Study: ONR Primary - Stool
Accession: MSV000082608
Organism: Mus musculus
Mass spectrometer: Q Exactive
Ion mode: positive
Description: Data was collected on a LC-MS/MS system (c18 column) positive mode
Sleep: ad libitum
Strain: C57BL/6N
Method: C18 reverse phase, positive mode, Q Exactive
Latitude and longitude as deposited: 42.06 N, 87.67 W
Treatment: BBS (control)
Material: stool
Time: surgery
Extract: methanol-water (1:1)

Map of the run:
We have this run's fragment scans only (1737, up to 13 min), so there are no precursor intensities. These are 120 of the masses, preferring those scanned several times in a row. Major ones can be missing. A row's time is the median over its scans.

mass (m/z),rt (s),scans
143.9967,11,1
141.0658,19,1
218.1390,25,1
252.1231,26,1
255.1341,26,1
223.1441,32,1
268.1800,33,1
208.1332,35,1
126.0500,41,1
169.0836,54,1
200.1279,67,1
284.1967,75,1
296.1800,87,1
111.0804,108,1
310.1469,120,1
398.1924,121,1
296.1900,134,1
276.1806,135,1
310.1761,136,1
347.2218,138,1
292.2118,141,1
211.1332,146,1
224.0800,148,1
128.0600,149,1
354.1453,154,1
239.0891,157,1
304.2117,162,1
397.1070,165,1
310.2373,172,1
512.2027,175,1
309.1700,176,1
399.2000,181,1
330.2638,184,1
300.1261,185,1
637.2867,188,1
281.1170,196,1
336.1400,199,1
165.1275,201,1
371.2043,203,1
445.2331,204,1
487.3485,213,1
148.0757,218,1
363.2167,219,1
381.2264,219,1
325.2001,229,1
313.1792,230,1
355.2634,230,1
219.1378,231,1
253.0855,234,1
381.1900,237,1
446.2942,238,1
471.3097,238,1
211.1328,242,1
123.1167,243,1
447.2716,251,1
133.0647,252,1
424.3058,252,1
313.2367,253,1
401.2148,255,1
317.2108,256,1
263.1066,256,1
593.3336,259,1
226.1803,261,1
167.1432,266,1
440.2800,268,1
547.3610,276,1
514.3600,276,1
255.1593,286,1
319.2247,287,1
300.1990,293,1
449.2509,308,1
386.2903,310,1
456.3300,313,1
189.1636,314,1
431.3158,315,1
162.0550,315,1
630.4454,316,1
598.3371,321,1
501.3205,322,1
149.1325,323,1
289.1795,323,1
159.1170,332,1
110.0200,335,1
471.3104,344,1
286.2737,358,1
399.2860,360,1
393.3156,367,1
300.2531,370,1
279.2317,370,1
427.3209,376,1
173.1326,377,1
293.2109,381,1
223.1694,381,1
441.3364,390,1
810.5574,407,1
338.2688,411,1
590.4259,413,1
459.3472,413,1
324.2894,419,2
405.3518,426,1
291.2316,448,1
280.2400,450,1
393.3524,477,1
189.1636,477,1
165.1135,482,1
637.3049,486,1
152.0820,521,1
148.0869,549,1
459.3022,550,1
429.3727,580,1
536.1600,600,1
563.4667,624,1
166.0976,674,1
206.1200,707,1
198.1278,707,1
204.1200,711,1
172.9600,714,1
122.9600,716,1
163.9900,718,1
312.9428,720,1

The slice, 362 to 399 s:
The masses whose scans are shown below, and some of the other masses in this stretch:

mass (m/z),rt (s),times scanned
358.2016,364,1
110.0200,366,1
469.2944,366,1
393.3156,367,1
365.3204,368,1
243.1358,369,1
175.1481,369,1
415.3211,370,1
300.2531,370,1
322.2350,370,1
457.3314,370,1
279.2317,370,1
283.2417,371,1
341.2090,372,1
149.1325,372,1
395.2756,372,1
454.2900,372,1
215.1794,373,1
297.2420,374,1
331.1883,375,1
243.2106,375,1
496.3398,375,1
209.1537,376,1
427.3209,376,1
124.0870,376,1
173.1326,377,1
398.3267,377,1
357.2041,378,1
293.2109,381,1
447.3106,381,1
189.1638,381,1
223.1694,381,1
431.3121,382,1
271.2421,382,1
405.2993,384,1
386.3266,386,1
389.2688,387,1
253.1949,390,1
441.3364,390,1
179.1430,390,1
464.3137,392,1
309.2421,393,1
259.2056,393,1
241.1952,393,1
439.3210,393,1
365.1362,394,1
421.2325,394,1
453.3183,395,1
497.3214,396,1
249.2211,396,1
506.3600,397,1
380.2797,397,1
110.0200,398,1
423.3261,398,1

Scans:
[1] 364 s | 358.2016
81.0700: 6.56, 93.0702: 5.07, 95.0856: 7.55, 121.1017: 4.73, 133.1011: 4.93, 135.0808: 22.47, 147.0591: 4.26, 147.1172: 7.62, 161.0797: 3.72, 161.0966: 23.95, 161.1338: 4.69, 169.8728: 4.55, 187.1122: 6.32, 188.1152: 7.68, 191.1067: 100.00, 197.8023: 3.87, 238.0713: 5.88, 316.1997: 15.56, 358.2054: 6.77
Likely Bisphenol A diglycidyl ether, CC(C)(c1ccc(OCC2CO2)cc1)c1ccc(OCC2CO2)cc1 (C21H24O4, [M+NH4]+). Likely class: Benzene and substituted derivatives.
Assigned peaks: 81.0700 C6H9+ | 93.0702 C7H9+ | 95.0856 C7H11+ | 121.1017 C9H13+ | 133.1011 C10H13+ | 135.0808 C9H11O+ | 147.1172 C11H15+ | 161.0966 C11H13O+ | 187.1122 C13H15O+ | 191.1067 C12H15O2+ (*C(C)(C)c1ccc(OCC2CO2)cc1) | 358.2054 C21H28NO4+ (precursor)
Chance of each structure for C21H24O4 [M+NH4]+: Bisphenol A diglycidyl ether, CC(C)(c1ccc(OCC2CO2)cc1)c1ccc(OCC2CO2)cc1: 84% | none of these: 16%

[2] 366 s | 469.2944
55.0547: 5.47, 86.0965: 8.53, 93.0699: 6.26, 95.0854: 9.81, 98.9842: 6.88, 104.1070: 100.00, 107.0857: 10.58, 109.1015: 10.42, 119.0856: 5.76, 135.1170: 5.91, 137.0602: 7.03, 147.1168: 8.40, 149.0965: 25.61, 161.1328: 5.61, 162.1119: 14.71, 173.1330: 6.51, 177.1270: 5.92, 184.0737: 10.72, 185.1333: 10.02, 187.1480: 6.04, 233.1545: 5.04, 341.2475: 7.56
Tentative composition C29H41O5+. Another ion of the same compound would help confirm this. Some main peaks are unassigned, so the spectrum may be mixed.

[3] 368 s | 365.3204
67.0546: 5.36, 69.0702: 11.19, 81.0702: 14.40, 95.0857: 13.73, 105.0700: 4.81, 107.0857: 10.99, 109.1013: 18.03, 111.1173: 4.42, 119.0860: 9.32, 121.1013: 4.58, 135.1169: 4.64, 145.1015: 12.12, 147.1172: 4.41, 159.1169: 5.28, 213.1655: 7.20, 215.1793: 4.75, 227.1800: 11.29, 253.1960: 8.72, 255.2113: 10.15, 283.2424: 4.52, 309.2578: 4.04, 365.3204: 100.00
Ion formula C27H41+; adduct and structure open. Likely class: Steroids and steroid derivatives.
Assigned peaks: 67.0546 C5H7+ | 69.0702 C5H9+ | 81.0702 C6H9+ | 95.0857 C7H11+ | 105.0700 C8H9+ | 107.0857 C8H11+ | 109.1013 C8H13+ | 111.1173 C8H15+ | 119.0860 C9H11+ | 121.1013 C9H13+ | 135.1169 C10H15+ | 145.1015 C11H13+ | 147.1172 C11H15+ | 159.1169 C12H15+ | 215.1793 C16H23+ | 227.1800 C17H23+ | 253.1960 C19H25+ | 255.2113 C19H27+ | 283.2424 C21H31+ loss of C6H10 | 309.2578 C23H33+ loss of C4H8 | 365.3204 C27H41+ (precursor)

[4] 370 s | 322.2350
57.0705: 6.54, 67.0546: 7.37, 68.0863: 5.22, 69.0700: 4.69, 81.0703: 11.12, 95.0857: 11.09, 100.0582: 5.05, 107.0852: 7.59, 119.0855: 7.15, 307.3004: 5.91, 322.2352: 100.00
Tentative composition C17H33NNaO3+. Another ion of the same compound would help confirm this.
Assigned peaks: 57.0705 C4H9+ | 67.0546 C5H7+ | 69.0700 C5H9+ | 81.0703 C6H9+ | 95.0857 C7H11+ | 107.0852 C8H11+ | 119.0855 C9H11+ | 322.2352 C17H33NNaO3+ (precursor)

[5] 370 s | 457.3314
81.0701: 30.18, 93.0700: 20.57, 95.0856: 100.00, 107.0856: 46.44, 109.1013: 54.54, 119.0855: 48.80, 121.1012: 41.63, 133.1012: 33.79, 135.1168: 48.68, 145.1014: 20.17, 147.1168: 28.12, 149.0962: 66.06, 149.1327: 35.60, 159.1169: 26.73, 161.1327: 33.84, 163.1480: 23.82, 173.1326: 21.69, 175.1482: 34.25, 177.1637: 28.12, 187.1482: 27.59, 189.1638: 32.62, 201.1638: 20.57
Level 3: related to the [M+H]+ ion of Betulonic acid, C=C(C)C1CCC2(C(=O)O)CCC3(C)C(CCC4C5(C)CCC(=O)C(C)(C)C5CCC43C)C12, with +O -CH2 (+1.9793 Da). Likely C29H44O4, observed as [M+H]+. The formula is firmer than the structure.
Assigned peaks: 81.0701 C6H9+ | 93.0700 C7H9+ | 95.0856 C7H11+ | 107.0856 C8H11+ | 109.1013 C8H13+ | 119.0855 C9H11+ | 121.1012 C9H13+ | 133.1012 C10H13+ | 135.1168 C10H15+ | 145.1014 C11H13+ | 147.1168 C11H15+ | 149.0962 C10H13O+ | 149.1327 C11H17+ | 159.1169 C12H15+ | 161.1327 C12H17+ | 163.1480 C12H19+ | 173.1326 C13H17+ | 175.1482 C13H19+ | 177.1637 C13H21+ | 187.1482 C14H19+ | 189.1638 C14H21+ | 201.1638 C15H21+

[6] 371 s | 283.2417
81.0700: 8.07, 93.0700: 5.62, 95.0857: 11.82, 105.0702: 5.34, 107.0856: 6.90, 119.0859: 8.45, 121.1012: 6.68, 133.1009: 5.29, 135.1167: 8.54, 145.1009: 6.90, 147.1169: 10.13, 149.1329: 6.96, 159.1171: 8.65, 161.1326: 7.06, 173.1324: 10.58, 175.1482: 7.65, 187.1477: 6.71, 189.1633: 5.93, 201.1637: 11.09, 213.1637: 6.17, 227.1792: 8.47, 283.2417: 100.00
Ion formula C21H31+; adduct and structure open.
Assigned peaks: 81.0700 C6H9+ | 93.0700 C7H9+ | 95.0857 C7H11+ | 105.0702 C8H9+ | 107.0856 C8H11+ | 119.0859 C9H11+ | 121.1012 C9H13+ | 133.1009 C10H13+ | 135.1167 C10H15+ | 145.1009 C11H13+ | 147.1169 C11H15+ | 149.1329 C11H17+ | 159.1171 C12H15+ | 161.1326 C12H17+ | 173.1324 C13H17+ | 175.1482 C13H19+ | 187.1477 C14H19+ loss of C7H12 | 189.1633 C14H21+ loss of C7H10 | 201.1637 C15H21+ loss of C6H10 | 213.1637 C16H21+ loss of C5H10 | 227.1792 C17H23+ loss of C4H8 | 283.2417 C21H31+ (precursor)
Chance of each structure for C21H34O2 [M+H-2H2O]+: C=CC1CCC2C3C(O)CC4CC(O)CCC4(C)C3CCC12C: 16% | C=CC1CCC2C3CCC4CC(O)CCC4(C)C3CC(O)C12C: 9% | none of these: 75%

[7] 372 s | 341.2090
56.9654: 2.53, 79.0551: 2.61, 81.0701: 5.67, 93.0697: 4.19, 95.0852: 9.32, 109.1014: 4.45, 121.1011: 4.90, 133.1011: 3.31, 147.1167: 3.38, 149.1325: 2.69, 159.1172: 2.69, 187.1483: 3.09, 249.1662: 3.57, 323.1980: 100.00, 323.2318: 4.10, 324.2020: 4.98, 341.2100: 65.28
C20H30NaO3+; most likely C20H30O3 as [M+Na]+. No structure assigned.
Assigned peaks: 81.0701 C6H9+ | 93.0697 C7H9+ | 95.0852 C7H11+ | 109.1014 C8H13+ | 121.1011 C9H13+ | 323.1980 C20H28NaO2+ loss of H2O | 341.2100 C20H30NaO3+ (precursor)
Chance of each structure for C20H30O3 [M+Na]+: 12-Hydroxyabietic acid, CC(C)C1=CC2=CCC3C(C)(C(=O)O)CCCC3(C)C2CC1O: 6% | (Ent-7alpha)-7-Hydroxy-8(14),15-pimaradien-19-oic acid, C=CC1(C)C=C2C(O)CC3C(C)(C(=O)O)CCCC3(C)C2CC1: 6% | none of these: 88%

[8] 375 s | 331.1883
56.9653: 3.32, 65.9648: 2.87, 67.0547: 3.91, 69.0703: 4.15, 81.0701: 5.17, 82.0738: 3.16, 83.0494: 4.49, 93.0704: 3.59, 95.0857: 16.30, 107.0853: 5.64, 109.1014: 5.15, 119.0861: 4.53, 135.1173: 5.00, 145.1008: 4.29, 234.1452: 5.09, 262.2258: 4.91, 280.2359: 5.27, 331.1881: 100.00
Tentative composition C18H28NaO4+.
Assigned peaks: 67.0547 C5H7+ | 69.0703 C5H9+ | 81.0701 C6H9+ | 83.0494 C5H7O+ | 93.0704 C7H9+ | 95.0857 C7H11+ | 107.0853 C8H11+ | 109.1014 C8H13+ | 119.0861 C9H11+ | 135.1173 C10H15+ | 145.1008 C11H13+ | 331.1881 C18H28NaO4+ (precursor)

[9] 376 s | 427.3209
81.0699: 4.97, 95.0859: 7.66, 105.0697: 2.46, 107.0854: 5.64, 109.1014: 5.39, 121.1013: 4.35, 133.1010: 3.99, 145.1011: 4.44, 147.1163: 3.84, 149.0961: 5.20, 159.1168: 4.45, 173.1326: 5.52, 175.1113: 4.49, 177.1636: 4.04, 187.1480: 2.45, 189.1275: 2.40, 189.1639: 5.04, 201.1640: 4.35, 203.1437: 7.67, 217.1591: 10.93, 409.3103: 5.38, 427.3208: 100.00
C28H43O3+; most likely C28H42O3 as [M+H]+. No structure assigned.
Assigned peaks: 81.0699 C6H9+ | 95.0859 C7H11+ | 105.0697 C8H9+ | 107.0854 C8H11+ | 109.1014 C8H13+ | 121.1013 C9H13+ | 133.1010 C10H13+ | 145.1011 C11H13+ | 147.1163 C11H15+ | 149.0961 C10H13O+ | 159.1168 C12H15+ | 173.1326 C13H17+ | 175.1113 C12H15O+ | 177.1636 C13H21+ | 187.1480 C14H19+ | 189.1275 C13H17O+ | 189.1639 C14H21+ | 201.1640 C15H21+ | 203.1437 C14H19O+ | 217.1591 C15H21O+ | 409.3103 C28H41O2+ loss of H2O | 427.3208 C28H43O3+ (precursor)

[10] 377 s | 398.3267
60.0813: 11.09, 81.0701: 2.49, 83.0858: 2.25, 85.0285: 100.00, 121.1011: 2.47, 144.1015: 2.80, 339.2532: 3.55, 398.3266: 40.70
Ion formula C23H44NO4+; adduct and structure open. Likely class: Fatty Acyls.
Assigned peaks: 60.0813 C3H10N+ | 85.0285 C4H5O2+ | 398.3266 C23H44NO4+ (precursor)

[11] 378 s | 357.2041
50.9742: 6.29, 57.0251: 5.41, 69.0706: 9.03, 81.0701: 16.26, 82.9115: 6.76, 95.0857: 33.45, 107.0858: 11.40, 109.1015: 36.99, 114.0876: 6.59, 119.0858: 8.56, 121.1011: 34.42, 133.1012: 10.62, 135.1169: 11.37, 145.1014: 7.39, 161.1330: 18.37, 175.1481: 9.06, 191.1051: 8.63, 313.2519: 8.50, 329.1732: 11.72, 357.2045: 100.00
Tentative composition C20H30NaO4+.
Assigned peaks: 69.0706 C5H9+ | 81.0701 C6H9+ | 95.0857 C7H11+ | 107.0858 C8H11+ | 109.1015 C8H13+ | 119.0858 C9H11+ | 121.1011 C9H13+ | 133.1012 C10H13+ | 135.1169 C10H15+ | 145.1014 C11H13+ | 161.1330 C12H17+ | 175.1481 C13H19+ | 191.1051 C10H16NaO2+ | 329.1732 C18H26NaO4+ loss of C2H4 | 357.2045 C20H30NaO4+ (precursor)

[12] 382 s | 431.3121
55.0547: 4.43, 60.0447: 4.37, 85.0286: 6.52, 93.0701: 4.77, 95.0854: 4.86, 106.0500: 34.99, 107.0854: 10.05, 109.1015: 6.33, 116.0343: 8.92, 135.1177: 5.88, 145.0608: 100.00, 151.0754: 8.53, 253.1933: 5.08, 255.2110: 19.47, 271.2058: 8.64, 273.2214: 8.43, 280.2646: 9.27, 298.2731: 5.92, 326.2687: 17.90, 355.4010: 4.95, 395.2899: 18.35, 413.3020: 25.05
C22H43N2O6+; most likely C22H42N2O6 as [M+H]+. No structure assigned. Likely class: Carboxylic acids and derivatives.
Assigned peaks: 55.0547 C4H7+ | 60.0447 C2H6NO+ | 85.0286 C4H5O2+ | 93.0701 C7H9+ | 95.0854 C7H11+ | 106.0500 C3H8NO3+ | 107.0854 C8H11+ | 109.1015 C8H13+ | 116.0343 C4H6NO3+ | 135.1177 C10H15+ | 145.0608 C5H9N2O3+ | 151.0754 C9H11O2+ | 255.2110 C19H27+ | 271.2058 C19H27O+ | 273.2214 C19H29O+ | 280.2646 C18H34NO+ | 298.2731 C18H36NO2+ | 326.2687 C19H36NO3+ | 395.2899 C22H39N2O4+ loss of 2 H2O | 413.3020 C22H41N2O5+ loss of H2O
Chance of each structure for C22H42N2O6 [M+H]+: N-3-hydroxy-13-methyl-hexadecanoyl glycyl-serine, CC(C)CCCCCCCCCCCC(O)CC(=O)NCC(=O)NC(CO)C(=O)O: 15% | CCCCCCCCCCCCCCC(O)CC(=O)NCC(=O)NC(CO)C(=O)O (in silico): 5% | CCCC(C)CCCCCCCCCC(O)CC(=O)NCC(=O)NC(CO)C(=O)O: 3% | none of these: 77%

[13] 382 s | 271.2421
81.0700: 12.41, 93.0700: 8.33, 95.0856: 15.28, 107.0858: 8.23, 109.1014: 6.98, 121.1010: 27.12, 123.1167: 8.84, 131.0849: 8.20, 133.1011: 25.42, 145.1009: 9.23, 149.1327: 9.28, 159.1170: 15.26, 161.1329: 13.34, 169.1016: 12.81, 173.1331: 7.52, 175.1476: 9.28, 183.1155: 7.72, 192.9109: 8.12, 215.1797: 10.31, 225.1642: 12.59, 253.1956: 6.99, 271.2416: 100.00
Ion formula C20H31+; adduct and structure open.
Assigned peaks: 81.0700 C6H9+ | 93.0700 C7H9+ | 95.0856 C7H11+ | 107.0858 C8H11+ | 109.1014 C8H13+ | 121.1010 C9H13+ | 123.1167 C9H15+ | 131.0849 C10H11+ | 133.1011 C10H13+ | 145.1009 C11H13+ | 149.1327 C11H17+ | 159.1170 C12H15+ | 161.1329 C12H17+ | 173.1331 C13H17+ loss of C7H14 | 175.1476 C13H19+ loss of C7H12 | 215.1797 C16H23+ loss of C4H8 | 271.2416 C20H31+ (precursor)
Chance of each structure for C20H34O2 [M+H-2H2O]+: mestanolone m, CC12CCC(O)CC1CCC1C2CCC2(C)C1CCC2(C)O: 15% | none of these: 85%

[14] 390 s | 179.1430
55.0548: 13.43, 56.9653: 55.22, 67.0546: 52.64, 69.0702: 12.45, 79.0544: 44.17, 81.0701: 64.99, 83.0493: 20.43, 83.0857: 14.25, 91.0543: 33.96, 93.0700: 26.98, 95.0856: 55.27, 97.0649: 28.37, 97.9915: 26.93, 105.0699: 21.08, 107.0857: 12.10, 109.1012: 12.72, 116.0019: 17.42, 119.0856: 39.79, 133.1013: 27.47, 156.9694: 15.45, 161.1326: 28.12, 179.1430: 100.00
Ion formula C12H19O+; adduct and structure open.
Assigned peaks: 55.0548 C4H7+ | 67.0546 C5H7+ | 69.0702 C5H9+ | 79.0544 C6H7+ | 81.0701 C6H9+ loss of C6H10O | 83.0493 C5H7O+ loss of C7H12 | 83.0857 C6H11+ loss of C6H8O | 91.0543 C7H7+ loss of C5H12O | 93.0700 C7H9+ loss of C5H10O | 95.0856 C7H11+ loss of C5H8O | 97.0649 C6H9O+ loss of C6H10 | 105.0699 C8H9+ loss of C4H10O | 107.0857 C8H11+ loss of C4H8O | 109.1012 C8H13+ loss of C4H6O | 119.0856 C9H11+ loss of C3H8O | 133.1013 C10H13+ loss of C2H6O | 161.1326 C12H17+ loss of H2O | 179.1430 C12H19O+ (precursor)

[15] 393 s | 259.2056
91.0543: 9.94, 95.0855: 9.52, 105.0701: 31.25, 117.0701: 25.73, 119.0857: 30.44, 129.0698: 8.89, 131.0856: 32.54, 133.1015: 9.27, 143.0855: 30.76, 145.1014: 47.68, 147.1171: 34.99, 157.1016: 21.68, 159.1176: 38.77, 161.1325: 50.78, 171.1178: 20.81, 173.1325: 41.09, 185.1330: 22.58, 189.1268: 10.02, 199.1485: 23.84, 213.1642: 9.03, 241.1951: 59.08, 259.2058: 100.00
Ion formula C18H27O+; adduct and structure open. Likely class: Fatty Acyls.
Assigned peaks: 91.0543 C7H7+ | 95.0855 C7H11+ | 105.0701 C8H9+ | 117.0701 C9H9+ | 119.0857 C9H11+ | 129.0698 C10H9+ | 131.0856 C10H11+ | 133.1015 C10H13+ | 143.0855 C11H11+ | 145.1014 C11H13+ | 147.1171 C11H15+ | 157.1016 C12H13+ | 159.1176 C12H15+ | 161.1325 C12H17+ loss of C6H10O | 171.1178 C13H15+ loss of C5H12O | 173.1325 C13H17+ loss of C5H10O | 185.1330 C14H17+ loss of C4H10O | 189.1268 C13H17O+ loss of C5H10 | 199.1485 C15H19+ loss of C3H8O | 213.1642 C16H21+ loss of C2H6O | 241.1951 C18H25+ loss of H2O | 259.2058 C18H27O+ (precursor)

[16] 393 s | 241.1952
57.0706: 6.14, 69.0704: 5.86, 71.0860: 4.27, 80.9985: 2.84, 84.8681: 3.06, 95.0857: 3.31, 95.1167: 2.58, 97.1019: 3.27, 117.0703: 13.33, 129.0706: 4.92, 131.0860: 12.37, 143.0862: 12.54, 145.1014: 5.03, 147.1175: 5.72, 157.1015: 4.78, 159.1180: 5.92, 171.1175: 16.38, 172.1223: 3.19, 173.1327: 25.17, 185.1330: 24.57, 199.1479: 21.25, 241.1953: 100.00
Ion formula C18H25+; adduct and structure open.
Assigned peaks: 57.0706 C4H9+ | 69.0704 C5H9+ | 71.0860 C5H11+ | 95.0857 C7H11+ | 97.1019 C7H13+ | 117.0703 C9H9+ | 129.0706 C10H9+ | 131.0860 C10H11+ | 143.0862 C11H11+ loss of C7H14 | 145.1014 C11H13+ loss of C7H12 | 147.1175 C11H15+ loss of C7H10 | 157.1015 C12H13+ loss of C6H12 | 171.1175 C13H15+ loss of C5H10 | 173.1327 C13H17+ loss of C5H8 | 185.1330 C14H17+ loss of C4H8 | 199.1479 C15H19+ loss of C3H6 | 241.1953 C18H25+ (precursor)

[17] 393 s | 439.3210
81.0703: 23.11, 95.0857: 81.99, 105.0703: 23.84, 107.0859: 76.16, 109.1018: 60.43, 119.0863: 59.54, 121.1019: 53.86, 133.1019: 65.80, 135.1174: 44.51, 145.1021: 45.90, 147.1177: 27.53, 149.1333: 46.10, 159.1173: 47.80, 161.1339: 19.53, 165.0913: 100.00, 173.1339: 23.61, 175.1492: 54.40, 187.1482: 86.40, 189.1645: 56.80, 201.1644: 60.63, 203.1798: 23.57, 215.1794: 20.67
Ion formula C29H43O3+; adduct and structure open.
Assigned peaks: 81.0703 C6H9+ | 95.0857 C7H11+ | 105.0703 C8H9+ | 107.0859 C8H11+ | 109.1018 C8H13+ | 119.0863 C9H11+ | 121.1019 C9H13+ | 133.1019 C10H13+ | 135.1174 C10H15+ | 145.1021 C11H13+ | 147.1177 C11H15+ | 149.1333 C11H17+ | 159.1173 C12H15+ | 165.0913 C10H13O2+ | 187.1482 C14H19+ | 189.1645 C14H21+ | 201.1644 C15H21+ | 203.1798 C15H23+ | 215.1794 C16H23+

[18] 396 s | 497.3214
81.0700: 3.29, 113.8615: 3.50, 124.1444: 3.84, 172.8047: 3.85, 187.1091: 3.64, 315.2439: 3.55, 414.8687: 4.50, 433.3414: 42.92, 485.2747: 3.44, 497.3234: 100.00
Candidate ion formulas, none certain: C26H45N2O7+, score 0.27. Fragments with one fitting formula: 81.0700 C6H9+.

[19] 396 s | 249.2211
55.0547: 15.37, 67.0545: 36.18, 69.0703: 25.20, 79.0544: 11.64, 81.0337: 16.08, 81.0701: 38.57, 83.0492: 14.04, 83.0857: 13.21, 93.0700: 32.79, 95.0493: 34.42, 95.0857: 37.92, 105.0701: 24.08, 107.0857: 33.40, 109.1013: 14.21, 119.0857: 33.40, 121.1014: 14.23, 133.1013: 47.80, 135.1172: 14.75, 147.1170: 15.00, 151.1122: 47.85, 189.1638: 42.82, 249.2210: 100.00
Ion formula C17H29O+; adduct and structure open.
Assigned peaks: 55.0547 C4H7+ | 67.0545 C5H7+ | 69.0703 C5H9+ | 79.0544 C6H7+ | 81.0337 C5H5O+ | 81.0701 C6H9+ | 83.0492 C5H7O+ | 83.0857 C6H11+ | 93.0700 C7H9+ | 95.0493 C6H7O+ | 95.0857 C7H11+ | 105.0701 C8H9+ | 107.0857 C8H11+ | 109.1013 C8H13+ | 119.0857 C9H11+ | 121.1014 C9H13+ | 133.1013 C10H13+ | 135.1172 C10H15+ | 147.1170 C11H15+ | 151.1122 C10H15O+ loss of C7H14 | 189.1638 C14H21+ loss of C3H8O | 249.2210 C17H29O+ (precursor)

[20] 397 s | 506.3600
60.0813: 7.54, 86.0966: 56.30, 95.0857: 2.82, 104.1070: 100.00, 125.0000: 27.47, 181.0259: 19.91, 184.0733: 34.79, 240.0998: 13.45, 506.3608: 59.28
[M+H]+ of LPC O-18:2, C26H52NO6P.
Assigned peaks: 60.0813 C3H10N+ | 86.0966 C5H12N+ | 104.1070 C5H14NO+ | 125.0000 C2H6O4P+ | 181.0259 C5H10O5P+ | 184.0733 C5H15NO4P+ | 240.0998 C8H19NO5P+ | 506.3608 C26H53NO6P+ (precursor)

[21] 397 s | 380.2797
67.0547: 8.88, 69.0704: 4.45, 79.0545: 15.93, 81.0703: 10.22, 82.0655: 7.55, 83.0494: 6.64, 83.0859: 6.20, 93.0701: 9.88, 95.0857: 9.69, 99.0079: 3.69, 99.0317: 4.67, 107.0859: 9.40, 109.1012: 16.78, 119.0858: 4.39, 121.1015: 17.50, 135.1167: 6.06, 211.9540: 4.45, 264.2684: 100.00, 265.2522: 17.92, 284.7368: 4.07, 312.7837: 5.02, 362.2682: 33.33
Ion formula C22H38NO4+; adduct and structure open.
Assigned peaks: 67.0547 C5H7+ | 69.0704 C5H9+ | 79.0545 C6H7+ | 81.0703 C6H9+ | 82.0655 C5H8N+ | 83.0494 C5H7O+ | 83.0859 C6H11+ | 93.0701 C7H9+ | 95.0857 C7H11+ | 107.0859 C8H11+ | 109.1012 C8H13+ | 119.0858 C9H11+ | 121.1015 C9H13+ | 135.1167 C10H15+ | 264.2684 C18H34N+ | 265.2522 C18H33O+ | 362.2682 C22H36NO3+ loss of H2O

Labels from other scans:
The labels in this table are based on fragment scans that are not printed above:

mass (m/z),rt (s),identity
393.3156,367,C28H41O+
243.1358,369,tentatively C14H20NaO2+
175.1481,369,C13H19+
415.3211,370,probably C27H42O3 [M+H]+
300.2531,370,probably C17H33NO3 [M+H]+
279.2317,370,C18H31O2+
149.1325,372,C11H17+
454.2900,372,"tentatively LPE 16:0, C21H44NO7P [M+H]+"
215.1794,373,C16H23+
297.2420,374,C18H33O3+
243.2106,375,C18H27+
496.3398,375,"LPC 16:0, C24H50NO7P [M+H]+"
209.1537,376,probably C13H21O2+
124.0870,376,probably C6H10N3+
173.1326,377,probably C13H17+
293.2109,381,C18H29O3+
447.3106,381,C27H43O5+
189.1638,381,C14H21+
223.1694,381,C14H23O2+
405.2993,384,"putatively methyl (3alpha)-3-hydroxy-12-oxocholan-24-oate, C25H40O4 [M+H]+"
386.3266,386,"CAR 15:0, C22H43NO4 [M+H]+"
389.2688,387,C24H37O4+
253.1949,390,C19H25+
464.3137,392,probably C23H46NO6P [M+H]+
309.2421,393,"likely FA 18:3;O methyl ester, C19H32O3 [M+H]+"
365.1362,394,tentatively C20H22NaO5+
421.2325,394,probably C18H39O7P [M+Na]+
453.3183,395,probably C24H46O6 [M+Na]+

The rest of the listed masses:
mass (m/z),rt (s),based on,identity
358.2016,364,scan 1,"likely Bisphenol A diglycidyl ether, C21H24O4 [M+NH4]+, usually a lab contaminant"
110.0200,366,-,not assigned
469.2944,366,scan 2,tentatively C29H41O5+ (the spectrum may be mixed)
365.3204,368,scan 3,C27H41+
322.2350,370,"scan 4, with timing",probably [M+Na]+ of the molecule that gives 300.2531 (C17H33NO3)
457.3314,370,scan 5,probably C29H44O4 [M+H]+
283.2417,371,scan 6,C21H31+
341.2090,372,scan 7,probably C20H30O3 [M+Na]+
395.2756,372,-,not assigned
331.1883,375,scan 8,tentatively C18H28NaO4+
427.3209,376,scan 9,probably C28H42O3 [M+H]+
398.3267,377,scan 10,C23H44NO4+
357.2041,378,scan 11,tentatively C20H30NaO4+
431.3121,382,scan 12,probably C22H42N2O6 [M+H]+
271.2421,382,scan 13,C20H31+
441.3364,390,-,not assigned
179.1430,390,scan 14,C12H19O+
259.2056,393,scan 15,C18H27O+
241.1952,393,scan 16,C18H25+
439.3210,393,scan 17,C29H43O3+
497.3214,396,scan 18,not assigned
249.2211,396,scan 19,C17H29O+
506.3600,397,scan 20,"LPC O-18:2, C26H52NO6P [M+H]+"
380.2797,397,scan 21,C22H38NO4+
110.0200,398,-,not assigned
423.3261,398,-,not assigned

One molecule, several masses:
- At 370 s, 2 masses probably come from one molecule, C17H33NO3: 300.2531 [M+H]+ and 322.2350 [M+Na]+.